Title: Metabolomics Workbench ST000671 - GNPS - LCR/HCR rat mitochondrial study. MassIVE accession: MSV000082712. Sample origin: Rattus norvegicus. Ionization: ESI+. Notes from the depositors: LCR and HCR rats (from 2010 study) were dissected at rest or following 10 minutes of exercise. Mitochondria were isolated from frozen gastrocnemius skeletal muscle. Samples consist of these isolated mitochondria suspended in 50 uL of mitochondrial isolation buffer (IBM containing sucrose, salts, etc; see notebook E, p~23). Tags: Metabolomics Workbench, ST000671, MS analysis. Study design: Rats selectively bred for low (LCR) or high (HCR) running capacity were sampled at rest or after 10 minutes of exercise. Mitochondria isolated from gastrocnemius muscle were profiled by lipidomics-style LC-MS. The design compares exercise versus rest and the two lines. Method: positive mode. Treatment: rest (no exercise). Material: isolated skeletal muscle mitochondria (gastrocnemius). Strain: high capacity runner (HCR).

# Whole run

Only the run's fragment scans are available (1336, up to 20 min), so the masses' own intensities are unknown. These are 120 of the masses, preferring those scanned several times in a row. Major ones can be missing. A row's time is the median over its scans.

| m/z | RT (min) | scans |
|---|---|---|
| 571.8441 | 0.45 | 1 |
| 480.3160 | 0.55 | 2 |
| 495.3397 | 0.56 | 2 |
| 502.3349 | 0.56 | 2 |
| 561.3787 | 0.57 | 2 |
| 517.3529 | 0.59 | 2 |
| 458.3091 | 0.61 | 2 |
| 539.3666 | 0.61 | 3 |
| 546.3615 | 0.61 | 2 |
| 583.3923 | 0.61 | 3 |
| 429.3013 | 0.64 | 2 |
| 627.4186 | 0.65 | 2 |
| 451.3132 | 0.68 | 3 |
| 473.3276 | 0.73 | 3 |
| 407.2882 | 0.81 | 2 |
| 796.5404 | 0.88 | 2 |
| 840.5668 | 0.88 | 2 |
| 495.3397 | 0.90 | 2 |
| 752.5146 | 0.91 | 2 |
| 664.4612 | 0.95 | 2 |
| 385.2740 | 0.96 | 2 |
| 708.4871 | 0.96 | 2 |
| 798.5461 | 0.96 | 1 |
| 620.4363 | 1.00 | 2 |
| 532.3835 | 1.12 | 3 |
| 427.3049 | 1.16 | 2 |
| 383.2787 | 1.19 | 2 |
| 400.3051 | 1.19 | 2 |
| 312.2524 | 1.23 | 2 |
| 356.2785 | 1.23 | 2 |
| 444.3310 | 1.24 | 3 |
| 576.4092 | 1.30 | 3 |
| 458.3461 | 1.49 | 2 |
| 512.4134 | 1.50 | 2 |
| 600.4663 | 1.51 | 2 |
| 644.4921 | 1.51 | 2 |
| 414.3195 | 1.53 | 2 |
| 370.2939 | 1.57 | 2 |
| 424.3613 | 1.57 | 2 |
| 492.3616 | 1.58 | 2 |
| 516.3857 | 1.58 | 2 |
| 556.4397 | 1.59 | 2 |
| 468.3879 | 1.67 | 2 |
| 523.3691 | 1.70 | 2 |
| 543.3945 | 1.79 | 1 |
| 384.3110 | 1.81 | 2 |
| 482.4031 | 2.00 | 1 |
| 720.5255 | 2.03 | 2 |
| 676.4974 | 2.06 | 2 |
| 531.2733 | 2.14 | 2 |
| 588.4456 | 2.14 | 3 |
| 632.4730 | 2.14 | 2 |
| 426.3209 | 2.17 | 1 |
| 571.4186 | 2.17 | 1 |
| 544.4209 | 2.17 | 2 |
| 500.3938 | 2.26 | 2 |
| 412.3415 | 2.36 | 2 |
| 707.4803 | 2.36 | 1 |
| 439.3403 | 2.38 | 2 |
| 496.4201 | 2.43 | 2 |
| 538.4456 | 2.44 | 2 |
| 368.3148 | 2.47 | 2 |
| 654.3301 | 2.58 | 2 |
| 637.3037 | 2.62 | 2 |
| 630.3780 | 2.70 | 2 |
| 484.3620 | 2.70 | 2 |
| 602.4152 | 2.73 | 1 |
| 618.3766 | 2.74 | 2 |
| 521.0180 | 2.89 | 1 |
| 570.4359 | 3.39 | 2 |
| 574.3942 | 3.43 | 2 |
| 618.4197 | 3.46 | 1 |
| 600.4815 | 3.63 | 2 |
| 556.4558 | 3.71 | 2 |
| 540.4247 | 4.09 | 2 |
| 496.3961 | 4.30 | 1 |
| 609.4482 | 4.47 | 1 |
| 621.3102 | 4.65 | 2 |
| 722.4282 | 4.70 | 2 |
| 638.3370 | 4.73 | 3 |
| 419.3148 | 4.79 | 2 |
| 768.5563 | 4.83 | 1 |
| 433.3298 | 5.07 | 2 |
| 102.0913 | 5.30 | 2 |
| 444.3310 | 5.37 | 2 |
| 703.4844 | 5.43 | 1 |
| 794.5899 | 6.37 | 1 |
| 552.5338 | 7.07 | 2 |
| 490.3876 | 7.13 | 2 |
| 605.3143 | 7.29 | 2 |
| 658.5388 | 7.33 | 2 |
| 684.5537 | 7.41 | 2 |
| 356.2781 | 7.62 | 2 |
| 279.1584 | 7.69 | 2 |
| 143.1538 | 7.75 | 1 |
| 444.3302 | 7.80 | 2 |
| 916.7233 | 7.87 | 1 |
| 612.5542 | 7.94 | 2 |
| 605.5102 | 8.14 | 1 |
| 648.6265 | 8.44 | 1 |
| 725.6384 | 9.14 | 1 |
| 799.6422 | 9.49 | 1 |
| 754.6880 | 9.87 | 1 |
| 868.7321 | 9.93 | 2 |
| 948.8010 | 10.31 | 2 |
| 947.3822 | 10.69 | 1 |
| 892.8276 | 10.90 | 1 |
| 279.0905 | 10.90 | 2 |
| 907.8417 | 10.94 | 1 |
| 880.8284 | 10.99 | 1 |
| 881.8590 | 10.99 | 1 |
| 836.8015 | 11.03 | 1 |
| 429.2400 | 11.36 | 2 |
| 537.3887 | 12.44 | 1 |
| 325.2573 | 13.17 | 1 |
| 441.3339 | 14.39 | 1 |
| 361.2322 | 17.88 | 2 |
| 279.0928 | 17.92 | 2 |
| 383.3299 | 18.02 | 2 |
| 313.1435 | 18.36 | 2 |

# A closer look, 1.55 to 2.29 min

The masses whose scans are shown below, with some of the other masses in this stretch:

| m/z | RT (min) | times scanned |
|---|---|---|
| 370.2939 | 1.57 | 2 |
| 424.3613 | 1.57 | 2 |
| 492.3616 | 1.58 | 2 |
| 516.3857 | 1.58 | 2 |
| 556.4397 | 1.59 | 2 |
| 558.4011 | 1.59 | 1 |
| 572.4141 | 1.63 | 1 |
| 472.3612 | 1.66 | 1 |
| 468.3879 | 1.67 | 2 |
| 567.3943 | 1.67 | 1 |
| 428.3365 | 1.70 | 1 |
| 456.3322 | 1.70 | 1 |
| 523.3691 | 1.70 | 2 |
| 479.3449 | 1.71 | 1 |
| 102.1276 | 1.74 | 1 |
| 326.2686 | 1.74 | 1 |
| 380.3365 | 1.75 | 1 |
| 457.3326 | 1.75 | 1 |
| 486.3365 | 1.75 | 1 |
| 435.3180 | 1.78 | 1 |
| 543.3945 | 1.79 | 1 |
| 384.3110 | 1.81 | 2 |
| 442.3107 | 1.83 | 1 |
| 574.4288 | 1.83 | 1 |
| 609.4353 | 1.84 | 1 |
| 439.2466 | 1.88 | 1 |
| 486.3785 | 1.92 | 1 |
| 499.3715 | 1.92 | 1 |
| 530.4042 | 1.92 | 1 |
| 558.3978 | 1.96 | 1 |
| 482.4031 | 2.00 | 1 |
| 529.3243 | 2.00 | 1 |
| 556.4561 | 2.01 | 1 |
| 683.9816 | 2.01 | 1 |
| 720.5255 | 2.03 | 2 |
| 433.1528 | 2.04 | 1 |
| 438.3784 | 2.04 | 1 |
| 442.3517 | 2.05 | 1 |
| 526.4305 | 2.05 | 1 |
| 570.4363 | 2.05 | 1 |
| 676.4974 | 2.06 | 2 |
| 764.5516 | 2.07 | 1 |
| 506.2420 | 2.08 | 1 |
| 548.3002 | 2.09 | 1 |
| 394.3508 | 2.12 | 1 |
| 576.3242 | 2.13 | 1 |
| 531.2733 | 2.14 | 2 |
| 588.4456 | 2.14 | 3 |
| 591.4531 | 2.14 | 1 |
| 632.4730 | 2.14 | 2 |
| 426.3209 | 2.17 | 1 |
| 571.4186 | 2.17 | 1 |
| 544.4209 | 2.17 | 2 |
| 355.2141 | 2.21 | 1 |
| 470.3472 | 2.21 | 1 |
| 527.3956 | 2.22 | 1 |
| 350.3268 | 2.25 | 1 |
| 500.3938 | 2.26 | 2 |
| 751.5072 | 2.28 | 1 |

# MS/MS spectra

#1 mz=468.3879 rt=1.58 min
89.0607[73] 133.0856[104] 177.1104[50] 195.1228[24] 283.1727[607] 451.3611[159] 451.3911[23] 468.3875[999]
Ion formula C24H54NO7+; adduct and structure open. A better scan would help confirm this.

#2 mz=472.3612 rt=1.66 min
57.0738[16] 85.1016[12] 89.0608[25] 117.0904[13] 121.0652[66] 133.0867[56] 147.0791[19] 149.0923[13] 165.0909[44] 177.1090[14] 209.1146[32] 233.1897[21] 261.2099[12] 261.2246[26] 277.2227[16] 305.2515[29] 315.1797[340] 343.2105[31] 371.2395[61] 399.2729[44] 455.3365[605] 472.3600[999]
Neutral losses: NH3 to 455.3365. Low-mass fragments fit 133.0867 C6H13O3+, 121.0652 C8H9O+.

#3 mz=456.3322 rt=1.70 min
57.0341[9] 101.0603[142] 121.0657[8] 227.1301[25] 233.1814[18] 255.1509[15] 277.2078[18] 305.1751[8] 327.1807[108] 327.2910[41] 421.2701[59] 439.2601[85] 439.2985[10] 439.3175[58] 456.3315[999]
Neutral losses: C5H7NO3 to 327.2910. Low-mass fragments fit 121.0657 C8H9O+, 101.0603 C5H9O2+, 57.0341 C3H5O+.

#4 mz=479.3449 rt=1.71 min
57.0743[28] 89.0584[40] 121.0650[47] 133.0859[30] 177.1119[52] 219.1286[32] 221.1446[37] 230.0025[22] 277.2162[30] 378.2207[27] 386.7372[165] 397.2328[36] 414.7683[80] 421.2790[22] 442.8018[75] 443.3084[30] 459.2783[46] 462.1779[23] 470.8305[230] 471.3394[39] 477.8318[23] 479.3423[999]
Low-mass fragments fit 121.0650 C8H9O+.

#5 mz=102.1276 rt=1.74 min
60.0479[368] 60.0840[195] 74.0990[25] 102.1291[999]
Tentative composition C6H16N+. May be an in-source fragment.

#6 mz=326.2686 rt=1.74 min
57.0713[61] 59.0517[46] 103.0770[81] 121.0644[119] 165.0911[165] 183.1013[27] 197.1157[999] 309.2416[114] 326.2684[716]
Tentative composition C19H36NO3+. A better scan would help confirm this.

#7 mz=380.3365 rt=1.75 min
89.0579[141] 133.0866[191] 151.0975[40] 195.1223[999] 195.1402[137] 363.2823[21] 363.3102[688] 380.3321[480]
Likely 3,6,9,12-Tetraoxatetracosan-1-ol, CCCCCCCCCCCCOCCOCCOCCOCCO or a close isomer (C20H42O5, [M+NH4]+). Confidence 0.79. Likely class: Organooxygen compounds.
Fragment ions: m/z 363.3102 C20H43O5+ (NH3 lost) | m/z 195.1223 C8H19O5+ (C12H27N lost) | m/z 151.0975 C6H15O4+

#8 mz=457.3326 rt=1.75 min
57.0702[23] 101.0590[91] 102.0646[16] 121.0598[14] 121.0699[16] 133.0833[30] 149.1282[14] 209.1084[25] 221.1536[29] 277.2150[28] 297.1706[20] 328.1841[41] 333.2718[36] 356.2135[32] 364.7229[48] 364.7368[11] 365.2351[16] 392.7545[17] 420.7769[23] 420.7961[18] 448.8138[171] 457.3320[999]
Low-mass fragments fit 149.1282 C6H17N2O2+, 57.0702 C4H9+.

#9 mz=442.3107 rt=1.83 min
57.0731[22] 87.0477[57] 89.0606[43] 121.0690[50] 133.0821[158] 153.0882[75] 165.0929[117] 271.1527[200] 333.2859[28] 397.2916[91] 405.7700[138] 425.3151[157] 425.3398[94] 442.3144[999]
Neutral losses: CH3NO to 397.2916. Low-mass fragments fit 89.0606 C4H9O2+. Possible markers: 89.0606 (polyethylene glycol unit).

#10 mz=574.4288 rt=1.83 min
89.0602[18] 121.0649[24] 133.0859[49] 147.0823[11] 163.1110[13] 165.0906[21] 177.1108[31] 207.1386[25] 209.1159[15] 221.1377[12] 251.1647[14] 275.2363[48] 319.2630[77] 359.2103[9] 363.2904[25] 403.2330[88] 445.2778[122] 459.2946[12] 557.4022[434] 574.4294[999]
Likely formula C31H56O8 ([M+NH4]+, ion C31H60NO8+).

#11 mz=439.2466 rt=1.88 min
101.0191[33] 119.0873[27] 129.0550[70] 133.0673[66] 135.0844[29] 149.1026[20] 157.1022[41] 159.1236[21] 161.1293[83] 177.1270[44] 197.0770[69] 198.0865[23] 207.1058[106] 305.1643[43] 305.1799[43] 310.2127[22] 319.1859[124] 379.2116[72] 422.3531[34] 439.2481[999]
Low-mass fragments fit 159.1236 C6H15N4O+, 157.1022 C12H13+, 129.0550 C6H9O3+.

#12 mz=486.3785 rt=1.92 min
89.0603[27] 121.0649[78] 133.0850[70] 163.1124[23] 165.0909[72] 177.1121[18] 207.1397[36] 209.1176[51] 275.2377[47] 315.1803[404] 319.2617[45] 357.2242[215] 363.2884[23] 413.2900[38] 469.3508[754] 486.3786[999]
Likely formula C27H48O6 ([M+NH4]+, ion C27H52NO6+). Confidence 0.99.
Fragment ions: m/z 486.3786 C27H52NO6+ (precursor) | m/z 469.3508 C27H49O6+ (NH3 lost) | m/z 413.2900 C23H41O6+ (C4H11N lost) | m/z 315.1803 C16H27O6+ (C11H25N lost) | m/z 209.1176 C12H17O3+ | m/z 165.0909 C10H13O2+ | m/z 121.0649 C8H9O+
Ranked candidates for C27H48O6 [M+NH4]+: CC(C)c1cc(C(C)(C)CC(C)(C)C)ccc1OCCOCCOCCOCCOCCO (in silico), p=11% | none of these, p=89%

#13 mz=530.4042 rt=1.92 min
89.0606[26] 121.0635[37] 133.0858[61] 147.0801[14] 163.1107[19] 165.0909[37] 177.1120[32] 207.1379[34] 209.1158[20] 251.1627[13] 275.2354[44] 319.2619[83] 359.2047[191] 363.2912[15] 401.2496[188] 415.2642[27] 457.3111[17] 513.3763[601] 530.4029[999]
Tentative composition C29H56NO7+. This spectrum alone may not be enough to confirm it.

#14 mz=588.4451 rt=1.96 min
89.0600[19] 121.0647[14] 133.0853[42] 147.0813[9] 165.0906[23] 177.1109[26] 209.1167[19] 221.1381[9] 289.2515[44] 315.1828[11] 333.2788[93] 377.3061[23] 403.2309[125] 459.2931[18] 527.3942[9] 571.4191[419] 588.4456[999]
Likely formula C32H58O8 ([M+NH4]+, ion C32H62NO8+). Confidence 0.95. Likely class: Benzene and substituted derivatives.
Fragment ions: m/z 588.4456 C32H62NO8+ (precursor) | m/z 571.4191 C32H59O8+ (NH3 lost) | m/z 289.2515 C20H33O+ | m/z 209.1167 C12H17O3+ | m/z 165.0906 C10H13O2+

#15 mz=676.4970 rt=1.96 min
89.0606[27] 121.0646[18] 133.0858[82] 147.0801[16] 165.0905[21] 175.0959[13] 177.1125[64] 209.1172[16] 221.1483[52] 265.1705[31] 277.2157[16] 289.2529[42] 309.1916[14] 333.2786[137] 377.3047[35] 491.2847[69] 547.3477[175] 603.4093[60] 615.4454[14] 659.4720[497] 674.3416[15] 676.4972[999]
Likely formula C36H66O10 ([M+NH4]+, ion C36H70NO10+). Confidence 0.89. Likely class: Benzene and substituted derivatives.
Fragment ions: m/z 676.4972 C36H70NO10+ (precursor) | m/z 659.4720 C36H67O10+ (NH3 lost) | m/z 603.4093 C32H59O10+ (C4H11N lost) | m/z 547.3477 C28H51O10+ (C8H19N lost) | m/z 491.2847 C24H43O10+ (C12H27N lost) | m/z 333.2786 C22H37O2+ | m/z 289.2529 C20H33O+ | m/z 165.0905 C10H13O2+

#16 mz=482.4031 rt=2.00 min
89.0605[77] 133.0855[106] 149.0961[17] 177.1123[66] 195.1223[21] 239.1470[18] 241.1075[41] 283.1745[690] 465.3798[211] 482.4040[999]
Likely formula C25H52O7 ([M+NH4]+, ion C25H56NO7+). Confidence 0.94. Likely class: Organooxygen compounds.
Fragment ions: m/z 482.4040 C25H56NO7+ (precursor) | m/z 465.3798 C25H53O7+ (NH3 lost) | m/z 283.1745 C12H27O7+ (C13H29N lost)
Ranked candidates for C25H52O7 [M+NH4]+: CCCCCCCCCCCCCOCCOCCOCCOCCOCCOCCO, p=22% | CCCCCCCCCCCC(C)OCCOCCOCCOCCOCCOCCO (in silico), p=10% | none of these, p=68%

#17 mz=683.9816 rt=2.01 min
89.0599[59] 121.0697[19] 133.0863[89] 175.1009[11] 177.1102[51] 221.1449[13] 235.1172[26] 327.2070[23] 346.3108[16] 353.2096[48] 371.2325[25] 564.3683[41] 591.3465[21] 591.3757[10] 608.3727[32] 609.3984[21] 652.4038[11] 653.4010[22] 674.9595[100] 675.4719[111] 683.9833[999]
Low-mass fragments fit 133.0863 C6H13O3+, 89.0599 C4H9O2+. Possible markers: 133.0863 (polyethylene glycol unit), 89.0599 (polyethylene glycol unit).

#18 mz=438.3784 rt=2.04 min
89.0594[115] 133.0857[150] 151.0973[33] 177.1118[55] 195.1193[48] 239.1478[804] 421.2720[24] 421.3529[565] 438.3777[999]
Likely formula C23H48O6 ([M+NH4]+, ion C23H52NO6+). Confidence 0.98. Likely class: Organooxygen compounds.
Fragment ions: m/z 438.3777 C23H52NO6+ (precursor) | m/z 421.3529 C23H49O6+ (NH3 lost) | m/z 151.0973 C6H15O4+
Ranked candidates for C23H48O6 [M+NH4]+: 2-[2-[2-[2-(2-tridecoxyethoxy)ethoxy]ethoxy]ethoxy]ethanol, CCCCCCCCCCCCCOCCOCCOCCOCCOCCO, p=20% | CCCCCCCCCCCC(C)OCCOCCOCCOCCOCCO (in silico), p=8% | CC(C)CC(C)CCCC(C)CCOCCOCCOCCOCCOCCO, p=3% | none of these, p=69%

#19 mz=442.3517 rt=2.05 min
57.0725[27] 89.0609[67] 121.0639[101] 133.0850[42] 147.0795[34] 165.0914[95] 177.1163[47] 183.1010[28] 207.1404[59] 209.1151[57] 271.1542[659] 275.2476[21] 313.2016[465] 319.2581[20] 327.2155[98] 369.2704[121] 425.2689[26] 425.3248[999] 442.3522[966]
Likely formula C25H44O5 ([M+NH4]+, ion C25H48NO5+). Confidence 0.96.
Fragment ions: m/z 442.3522 C25H48NO5+ (precursor) | m/z 425.3248 C25H45O5+ (NH3 lost) | m/z 327.2155 C18H31O5+ (C7H17N lost) | m/z 313.2016 C17H29O5+ (C8H19N lost) | m/z 271.1542 C14H23O5+ (C11H25N lost) | m/z 165.0914 C10H13O2+

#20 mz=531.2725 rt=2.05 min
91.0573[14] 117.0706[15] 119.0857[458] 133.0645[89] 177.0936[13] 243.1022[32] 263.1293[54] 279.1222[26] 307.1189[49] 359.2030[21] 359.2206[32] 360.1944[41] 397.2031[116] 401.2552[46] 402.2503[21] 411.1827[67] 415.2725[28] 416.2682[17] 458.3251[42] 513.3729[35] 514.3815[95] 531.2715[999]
Tentative composition C33H39O6+. This ion alone may not settle the call. Confidence 0.84.
Fragment ions: m/z 531.2715 C33H39O6+ (precursor) | m/z 411.1827 C24H27O6+ (C9H12 lost) | m/z 397.2031 C24H29O5+ (C9H10O lost) | m/z 359.2206 C22H31O4+ (C11H8O2 lost) | m/z 359.2030 C25H27O2+ (C8H12O4 lost) | m/z 307.1189 C16H19O6+ | m/z 279.1222 C15H19O5+ | m/z 263.1293 C15H19O4+ | m/z 243.1022 C15H15O3+ | m/z 133.0645 C9H9O+ | m/z 119.0857 C9H11+

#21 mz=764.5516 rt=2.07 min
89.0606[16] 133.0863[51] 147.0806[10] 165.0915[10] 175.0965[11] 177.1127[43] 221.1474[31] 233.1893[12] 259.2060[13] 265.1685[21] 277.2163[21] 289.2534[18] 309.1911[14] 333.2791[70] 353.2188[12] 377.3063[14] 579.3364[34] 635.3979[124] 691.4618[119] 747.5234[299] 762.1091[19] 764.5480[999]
Low-mass fragments fit 133.0863 C6H13O3+, 89.0606 C4H9O2+. Possible markers: 133.0863 (polyethylene glycol unit).

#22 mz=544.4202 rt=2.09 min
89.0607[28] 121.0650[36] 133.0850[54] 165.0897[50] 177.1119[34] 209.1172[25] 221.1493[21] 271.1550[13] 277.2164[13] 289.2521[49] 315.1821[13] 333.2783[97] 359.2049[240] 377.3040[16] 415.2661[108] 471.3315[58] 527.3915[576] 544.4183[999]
Tentative composition C30H58NO7+. This spectrum alone may not be enough to confirm it.

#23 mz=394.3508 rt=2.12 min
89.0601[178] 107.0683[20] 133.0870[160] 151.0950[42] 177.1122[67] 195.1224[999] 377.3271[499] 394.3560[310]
Likely formula C21H44O5 ([M+NH4]+, ion C21H48NO5+). Confidence 0.95.
Fragment ions: m/z 394.3560 C21H48NO5+ (precursor) | m/z 377.3271 C21H45O5+ (NH3 lost) | m/z 195.1224 C8H19O5+ (C13H29N lost)
Ranked candidates for C21H44O5 [M+NH4]+: 2-[2-[2-(2-tridecoxyethoxy)ethoxy]ethoxy]ethanol, CCCCCCCCCCCCCOCCOCCOCCOCCO, p=26% | 2-[2-[2-[2-(11-methyldodecoxy)ethoxy]ethoxy]ethoxy]ethanol, CC(C)CCCCCCCCCCOCCOCCOCCOCCO, p=3% | none of these, p=71%

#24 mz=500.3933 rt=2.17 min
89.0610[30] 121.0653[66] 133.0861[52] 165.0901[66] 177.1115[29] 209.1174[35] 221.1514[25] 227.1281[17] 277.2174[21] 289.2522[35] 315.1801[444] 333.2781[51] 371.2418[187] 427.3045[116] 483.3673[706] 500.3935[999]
Likely formula C28H50O6 ([M+NH4]+, ion C28H54NO6+). Confidence 1.00. Likely class: Benzene and substituted derivatives.
Fragment ions: m/z 500.3935 C28H54NO6+ (precursor) | m/z 483.3673 C28H51O6+ (NH3 lost) | m/z 427.3045 C24H43O6+ (C4H11N lost) | m/z 371.2418 C20H35O6+ (C8H19N lost) | m/z 315.1801 C16H27O6+ (C12H27N lost) | m/z 209.1174 C12H17O3+ | m/z 121.0653 C8H9O+

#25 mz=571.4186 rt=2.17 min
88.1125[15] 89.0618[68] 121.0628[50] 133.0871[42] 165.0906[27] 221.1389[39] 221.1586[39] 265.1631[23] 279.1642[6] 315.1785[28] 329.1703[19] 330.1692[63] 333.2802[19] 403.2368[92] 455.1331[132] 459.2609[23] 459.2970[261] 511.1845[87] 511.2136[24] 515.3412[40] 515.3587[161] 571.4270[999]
This mass peaks at the same time as that of scan 14, and the two masses fit one molecule, C32H58O8, as [M+NH4]+ there and [M+H]+ here. Without that clue: Neutral losses: C4H8 to 515.3587. Low-mass fragments fit 88.1125 C5H14N+.

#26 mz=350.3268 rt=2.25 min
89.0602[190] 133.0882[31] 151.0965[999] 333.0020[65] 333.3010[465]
Tentatively 2-[2-(2-tridecoxyethoxy)ethoxy]ethanol, CCCCCCCCCCCCCOCCOCCOCCO or a related isomer (C19H40O4, [M+NH4]+). Confidence 0.51. Likely class: Organooxygen compounds.
Fragment ions: m/z 333.3010 C19H41O4+ (NH3 lost) | m/z 151.0965 C6H15O4+ (C13H29N lost)

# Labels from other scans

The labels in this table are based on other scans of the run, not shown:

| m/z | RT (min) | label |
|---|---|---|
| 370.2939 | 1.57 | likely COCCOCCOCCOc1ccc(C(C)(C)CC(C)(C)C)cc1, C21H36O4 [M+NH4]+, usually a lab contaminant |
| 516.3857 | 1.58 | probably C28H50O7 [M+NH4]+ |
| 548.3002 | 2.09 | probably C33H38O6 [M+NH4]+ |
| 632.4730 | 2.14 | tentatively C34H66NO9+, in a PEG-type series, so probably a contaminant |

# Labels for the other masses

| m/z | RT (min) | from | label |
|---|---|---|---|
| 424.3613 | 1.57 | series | likely a PEG-type polymer or detergent, in a series 44.026 Da apart in neutral mass |
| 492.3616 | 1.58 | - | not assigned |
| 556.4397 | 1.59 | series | likely a PEG-type polymer or detergent, in a series 44.026 Da apart in neutral mass |
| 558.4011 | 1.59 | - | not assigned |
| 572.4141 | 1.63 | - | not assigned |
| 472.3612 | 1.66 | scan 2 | not assigned |
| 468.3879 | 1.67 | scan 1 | probably C24H54NO7+, in a PEG-type series, so probably a contaminant |
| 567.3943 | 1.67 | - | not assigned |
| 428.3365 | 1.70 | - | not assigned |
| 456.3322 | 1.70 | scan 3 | not assigned |
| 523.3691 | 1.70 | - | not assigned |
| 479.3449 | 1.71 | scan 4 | not assigned |
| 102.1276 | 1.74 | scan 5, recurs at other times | tentatively C6H16N+ (perhaps background, or a peak's tail) |
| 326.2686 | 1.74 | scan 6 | tentatively C19H36NO3+, in a PEG-type series, so probably a contaminant |
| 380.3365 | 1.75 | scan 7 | likely 3,6,9,12-Tetraoxatetracosan-1-ol or an isomer, C20H42O5 [M+NH4]+, usually a lab contaminant |
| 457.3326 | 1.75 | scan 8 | not assigned |
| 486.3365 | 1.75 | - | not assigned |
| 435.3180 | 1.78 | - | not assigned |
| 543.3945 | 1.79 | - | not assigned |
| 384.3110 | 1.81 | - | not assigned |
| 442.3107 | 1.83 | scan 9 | not assigned |
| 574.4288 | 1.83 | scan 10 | probably C31H56O8 [M+NH4]+, in a PEG-type series, so probably a contaminant |
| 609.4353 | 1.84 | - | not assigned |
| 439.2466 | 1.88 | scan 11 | not assigned |
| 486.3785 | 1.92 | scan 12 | probably C27H48O6 [M+NH4]+, in a PEG-type series, so probably a contaminant |
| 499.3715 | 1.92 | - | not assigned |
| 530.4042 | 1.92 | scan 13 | tentatively C29H56NO7+, in a PEG-type series, so probably a contaminant |
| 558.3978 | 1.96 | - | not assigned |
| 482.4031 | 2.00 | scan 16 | probably C25H52O7 [M+NH4]+ |
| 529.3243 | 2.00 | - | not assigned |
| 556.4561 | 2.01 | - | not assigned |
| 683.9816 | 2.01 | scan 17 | not assigned |
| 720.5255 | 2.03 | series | likely a PEG-type polymer or detergent, in a series 44.026 Da apart in neutral mass |
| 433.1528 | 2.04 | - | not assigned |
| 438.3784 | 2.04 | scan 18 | probably C23H48O6 [M+NH4]+ |
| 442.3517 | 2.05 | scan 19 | probably C25H44O5 [M+NH4]+, in a PEG-type series, so probably a contaminant |
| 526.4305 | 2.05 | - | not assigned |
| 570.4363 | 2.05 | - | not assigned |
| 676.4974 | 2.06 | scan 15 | probably C36H66O10 [M+NH4]+, in a PEG-type series, so probably a contaminant |
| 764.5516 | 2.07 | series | likely a PEG-type polymer or detergent, in a series 44.026 Da apart in neutral mass |
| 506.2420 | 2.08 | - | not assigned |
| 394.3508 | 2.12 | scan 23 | probably C21H44O5 [M+NH4]+ |
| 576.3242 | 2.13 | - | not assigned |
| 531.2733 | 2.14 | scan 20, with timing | probably [M+H]+ of the molecule that gives 548.3002 (C33H38O6) |
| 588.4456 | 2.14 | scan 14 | probably C32H58O8 [M+NH4]+, in a PEG-type series, so probably a contaminant |
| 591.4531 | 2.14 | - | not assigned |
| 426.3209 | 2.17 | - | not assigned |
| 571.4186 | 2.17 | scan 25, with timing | probably [M+H]+ of the molecule that gives 588.4456 (C32H58O8), in a PEG-type series, so probably a contaminant |
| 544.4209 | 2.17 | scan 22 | tentatively C30H58NO7+, in a PEG-type series, so probably a contaminant |
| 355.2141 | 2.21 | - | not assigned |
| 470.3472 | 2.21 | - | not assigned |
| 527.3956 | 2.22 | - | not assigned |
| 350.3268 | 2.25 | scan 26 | tentatively 2-[2-(2-tridecoxyethoxy)ethoxy]ethanol or an isomer, C19H40O4 [M+NH4]+, usually a lab contaminant |
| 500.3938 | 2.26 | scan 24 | probably C28H50O6 [M+NH4]+, in a PEG-type series, so probably a contaminant |
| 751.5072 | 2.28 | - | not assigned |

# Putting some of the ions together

- At 2.09 min, 2 masses probably come from one molecule, C33H38O6: 548.3002 [M+NH4]+ and 531.2733 [M+H]+.
- At 2.14 min, 2 masses probably come from one molecule, C32H58O8, in a PEG-type series, so probably a contaminant: 588.4456 [M+NH4]+ and 571.4186 [M+H]+.